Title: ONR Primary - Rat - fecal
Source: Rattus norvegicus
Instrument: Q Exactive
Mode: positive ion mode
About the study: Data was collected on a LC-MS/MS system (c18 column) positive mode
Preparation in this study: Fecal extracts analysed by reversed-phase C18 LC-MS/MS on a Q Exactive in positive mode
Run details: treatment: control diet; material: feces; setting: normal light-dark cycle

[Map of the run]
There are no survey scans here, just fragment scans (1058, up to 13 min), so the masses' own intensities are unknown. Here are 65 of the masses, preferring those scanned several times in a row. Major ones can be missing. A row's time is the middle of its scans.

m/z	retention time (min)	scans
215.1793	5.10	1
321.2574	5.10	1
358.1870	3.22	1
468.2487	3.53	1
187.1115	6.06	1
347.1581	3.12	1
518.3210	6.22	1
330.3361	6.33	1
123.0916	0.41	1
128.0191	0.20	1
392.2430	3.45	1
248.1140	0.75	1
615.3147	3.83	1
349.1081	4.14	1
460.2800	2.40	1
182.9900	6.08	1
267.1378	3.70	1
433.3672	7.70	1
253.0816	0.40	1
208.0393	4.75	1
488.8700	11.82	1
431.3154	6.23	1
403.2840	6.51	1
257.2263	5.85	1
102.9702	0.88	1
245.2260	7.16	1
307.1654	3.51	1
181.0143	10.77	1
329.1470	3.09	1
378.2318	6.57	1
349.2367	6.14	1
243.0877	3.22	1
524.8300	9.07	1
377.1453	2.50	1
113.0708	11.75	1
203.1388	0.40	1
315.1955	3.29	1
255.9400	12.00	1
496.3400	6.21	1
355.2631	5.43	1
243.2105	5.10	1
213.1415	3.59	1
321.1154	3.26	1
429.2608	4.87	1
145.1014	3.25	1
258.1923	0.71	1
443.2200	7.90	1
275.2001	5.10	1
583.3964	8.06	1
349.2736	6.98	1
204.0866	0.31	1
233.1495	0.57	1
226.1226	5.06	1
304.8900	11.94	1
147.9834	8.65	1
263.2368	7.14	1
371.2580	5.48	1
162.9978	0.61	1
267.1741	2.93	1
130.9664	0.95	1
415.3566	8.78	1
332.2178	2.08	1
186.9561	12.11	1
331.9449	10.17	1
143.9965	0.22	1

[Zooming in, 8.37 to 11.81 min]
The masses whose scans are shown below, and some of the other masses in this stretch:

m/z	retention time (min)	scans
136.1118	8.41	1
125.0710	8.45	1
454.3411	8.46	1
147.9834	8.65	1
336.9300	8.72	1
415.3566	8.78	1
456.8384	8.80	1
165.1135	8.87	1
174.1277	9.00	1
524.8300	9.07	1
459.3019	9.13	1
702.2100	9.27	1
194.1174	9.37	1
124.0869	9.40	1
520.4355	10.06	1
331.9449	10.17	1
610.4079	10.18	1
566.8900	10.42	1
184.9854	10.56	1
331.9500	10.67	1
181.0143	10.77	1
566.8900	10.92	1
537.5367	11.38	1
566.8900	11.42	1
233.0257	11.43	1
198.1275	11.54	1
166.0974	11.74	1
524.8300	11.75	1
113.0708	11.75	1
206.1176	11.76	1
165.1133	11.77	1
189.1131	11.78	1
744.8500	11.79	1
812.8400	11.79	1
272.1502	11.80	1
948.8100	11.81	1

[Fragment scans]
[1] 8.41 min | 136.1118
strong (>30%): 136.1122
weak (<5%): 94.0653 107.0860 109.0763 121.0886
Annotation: Ion formula C9H14N+; adduct and structure open.
Annotated peaks:
  136.1122 C9H14N+ (precursor)
  121.0886 C8H11N+•
  107.0860 C8H11+
  94.0653 C6H8N+

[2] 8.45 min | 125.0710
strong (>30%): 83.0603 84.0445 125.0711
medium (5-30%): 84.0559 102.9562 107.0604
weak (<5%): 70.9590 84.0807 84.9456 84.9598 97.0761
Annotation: Ion formula C6H9N2O+; adduct and structure open.
Annotated peaks:
  125.0711 C6H9N2O+ (precursor)
  107.0604 C6H7N2+
  97.0761 C5H9N2+
  84.0445 C4H6NO+
  83.0603 C4H7N2+

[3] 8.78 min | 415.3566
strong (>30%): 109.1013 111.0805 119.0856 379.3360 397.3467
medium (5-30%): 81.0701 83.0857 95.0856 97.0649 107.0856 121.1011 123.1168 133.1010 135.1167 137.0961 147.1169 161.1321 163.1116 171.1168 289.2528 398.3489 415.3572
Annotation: Ion formula C28H47O2+; adduct and structure open. Class: Steroids and steroid derivatives.
Annotated peaks:
  415.3572 C28H47O2+ (precursor)
  397.3467 C28H45O+
  379.3360 C28H43+
  289.2528 C20H33O+
  171.1168 C13H15+
  163.1116 C11H15O+
  161.1321 C12H17+
  147.1169 C11H15+
  137.0961 C9H13O+
  135.1167 C10H15+
  133.1010 C10H13+
  123.1168 C9H15+
  121.1011 C9H13+
  119.0856 C9H11+
  111.0805 C7H11O+
  109.1013 C8H13+
  107.0856 C8H11+
  97.0649 C6H9O+
  95.0856 C7H11+
  83.0857 C6H11+
  81.0701 C6H9+

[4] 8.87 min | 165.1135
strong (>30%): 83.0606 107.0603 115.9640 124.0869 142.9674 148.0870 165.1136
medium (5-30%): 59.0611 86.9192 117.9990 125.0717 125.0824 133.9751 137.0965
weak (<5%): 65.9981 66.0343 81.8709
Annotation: Ion formula C8H13N4+; adduct and structure open.
Annotated peaks:
  165.1136 C8H13N4+ (precursor)
  148.0870 C8H10N3+
  125.0824 C5H9N4+
  124.0869 C6H10N3+
  107.0603 C6H7N2+
  83.0606 C4H7N2+
  66.0343 C4H4N+
  59.0611 C2H7N2+

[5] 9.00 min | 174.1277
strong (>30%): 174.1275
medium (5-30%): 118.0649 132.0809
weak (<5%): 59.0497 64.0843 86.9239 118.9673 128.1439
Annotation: Likely formula C12H15N ([M+H]+, ion C12H16N+).
Annotated peaks:
  174.1275 C12H16N+ (precursor)
  132.0809 C9H10N+
  118.0649 C8H8N+

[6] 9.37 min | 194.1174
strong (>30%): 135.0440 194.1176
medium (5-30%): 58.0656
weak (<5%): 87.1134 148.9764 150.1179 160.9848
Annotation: Likely formula C11H15NO2 ([M+H]+, ion C11H16NO2+).
Structure candidates for C11H15NO2 [M+H]+, most likely first:
  1,3-Benzodioxolylbutanamine, CCC(N)Cc1ccc2c(c1)OCO2 (17%)
  3-[[ethyl(methyl)amino]methyl]benzoic acid, CCN(C)Cc1cccc(C(=O)O)c1 (6%)
  something else (77%)
Annotated peaks:
  194.1176 C11H16NO2+ (precursor)
  135.0440 C8H7O2+
  58.0656 C3H8N+

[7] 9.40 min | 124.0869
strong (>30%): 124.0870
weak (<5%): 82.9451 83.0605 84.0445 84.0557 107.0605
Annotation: Ion formula C6H10N3+; adduct and structure open. Class: Diazines.
Annotated peaks:
  124.0870 C6H10N3+ (precursor)
  107.0605 C6H7N2+
  84.0557 C3H6N3+
  83.0605 C4H7N2+

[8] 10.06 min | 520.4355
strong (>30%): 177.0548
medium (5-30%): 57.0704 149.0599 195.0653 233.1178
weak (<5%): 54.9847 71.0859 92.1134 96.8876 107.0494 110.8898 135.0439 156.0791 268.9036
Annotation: Likely formula C32H54O4 ([M+NH4]+, ion C32H58NO4+).
Annotated peaks:
  233.1178 C14H17O3+
  195.0653 C10H11O4+
  177.0548 C10H9O3+
  149.0599 C9H9O2+
  135.0439 C8H7O2+
  107.0494 C7H7O+
  71.0859 C5H11+
  57.0704 C4H9+

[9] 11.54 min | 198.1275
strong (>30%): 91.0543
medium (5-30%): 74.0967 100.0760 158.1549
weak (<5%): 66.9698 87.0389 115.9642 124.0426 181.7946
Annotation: Ion formula C14H16N+; adduct and structure open. Class: Benzene and substituted derivatives.
Annotated peaks:
  91.0543 C7H7+

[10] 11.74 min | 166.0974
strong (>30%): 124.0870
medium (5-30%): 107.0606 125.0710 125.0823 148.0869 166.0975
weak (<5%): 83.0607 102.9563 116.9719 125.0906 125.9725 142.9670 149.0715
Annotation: Likely formula C8H11N3O ([M+H]+, ion C8H12N3O+).
Structure candidates for C8H11N3O [M+H]+, most likely first:
  N-(2,5-dimethylpyrimidin-4-yl)acetamide, CC(=O)Nc1nc(C)ncc1C (in silico) (9%)
  CC(=O)Nc1cnc(C)nc1C (in silico) (4%)
  CC(=O)Nc1nc(C)cnc1C (in silico) (4%)
  something else (83%)
Annotated peaks:
  166.0975 C8H12N3O+ (precursor)
  149.0715 C8H9N2O+
  148.0869 C8H10N3+
  125.0710 C6H9N2O+
  124.0870 C6H10N3+
  107.0606 C6H7N2+
  83.0607 C4H7N2+

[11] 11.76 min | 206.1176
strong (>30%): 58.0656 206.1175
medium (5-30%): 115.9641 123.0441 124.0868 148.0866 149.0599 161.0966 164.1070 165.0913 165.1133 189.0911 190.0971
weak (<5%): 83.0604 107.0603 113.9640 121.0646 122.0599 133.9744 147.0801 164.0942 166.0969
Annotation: Ion formula C12H16NO2+; adduct and structure open.
Annotated peaks:
  206.1175 C12H16NO2+ (precursor)
  189.0911 C12H13O2+
  165.0913 C10H13O2+
  164.1070 C10H14NO+
  161.0966 C11H13O+
  149.0599 C9H9O2+
  147.0801 C10H11O+
  123.0441 C7H7O2+
  122.0599 C7H8NO+
  121.0646 C8H9O+
  58.0656 C3H8N+

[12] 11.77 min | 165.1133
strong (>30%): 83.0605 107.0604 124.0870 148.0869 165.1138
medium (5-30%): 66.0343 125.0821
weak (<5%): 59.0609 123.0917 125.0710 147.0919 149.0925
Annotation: Ion formula C8H13N4+; adduct and structure open.
Annotated peaks:
  165.1138 C8H13N4+ (precursor)
  148.0869 C8H10N3+
  125.0821 C5H9N4+
  124.0870 C6H10N3+
  107.0604 C6H7N2+
  83.0605 C4H7N2+
  66.0343 C4H4N+

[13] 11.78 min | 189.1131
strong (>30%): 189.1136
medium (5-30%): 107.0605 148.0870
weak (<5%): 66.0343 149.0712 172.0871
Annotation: Ion formula C10H13N4+; adduct and structure open.
Annotated peaks:
  189.1136 C10H13N4+ (precursor)
  172.0871 C10H10N3+
  148.0870 C8H10N3+
  107.0605 C6H7N2+
  66.0343 C4H4N+

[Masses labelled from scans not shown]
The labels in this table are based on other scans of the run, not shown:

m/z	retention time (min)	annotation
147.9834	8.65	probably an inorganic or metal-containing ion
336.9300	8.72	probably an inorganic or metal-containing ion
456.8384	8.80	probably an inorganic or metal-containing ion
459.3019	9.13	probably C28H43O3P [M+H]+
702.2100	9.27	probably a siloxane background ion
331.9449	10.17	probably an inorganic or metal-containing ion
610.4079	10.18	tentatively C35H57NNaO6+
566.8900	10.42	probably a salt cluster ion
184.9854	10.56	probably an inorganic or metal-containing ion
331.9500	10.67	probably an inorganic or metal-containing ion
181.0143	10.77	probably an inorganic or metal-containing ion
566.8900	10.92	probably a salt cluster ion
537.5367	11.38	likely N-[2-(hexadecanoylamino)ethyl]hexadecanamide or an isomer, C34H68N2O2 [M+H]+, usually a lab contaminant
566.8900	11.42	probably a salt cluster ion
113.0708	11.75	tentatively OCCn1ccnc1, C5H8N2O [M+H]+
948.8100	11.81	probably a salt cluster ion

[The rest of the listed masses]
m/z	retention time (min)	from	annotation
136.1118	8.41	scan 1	C9H14N+
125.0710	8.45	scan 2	C6H9N2O+
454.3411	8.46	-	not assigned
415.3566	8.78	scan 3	C28H47O2+
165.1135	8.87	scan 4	C8H13N4+
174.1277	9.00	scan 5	probably C12H15N [M+H]+
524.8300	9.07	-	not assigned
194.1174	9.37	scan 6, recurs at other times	probably C11H15NO2 [M+H]+ (perhaps background, or a peak's tail)
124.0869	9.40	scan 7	C6H10N3+
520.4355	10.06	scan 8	probably C32H54O4 [M+NH4]+
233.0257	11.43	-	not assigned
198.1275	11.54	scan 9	C14H16N+
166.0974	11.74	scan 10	probably C8H11N3O [M+H]+
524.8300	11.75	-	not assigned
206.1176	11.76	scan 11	C12H16NO2+
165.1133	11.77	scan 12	C8H13N4+
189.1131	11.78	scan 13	C10H13N4+
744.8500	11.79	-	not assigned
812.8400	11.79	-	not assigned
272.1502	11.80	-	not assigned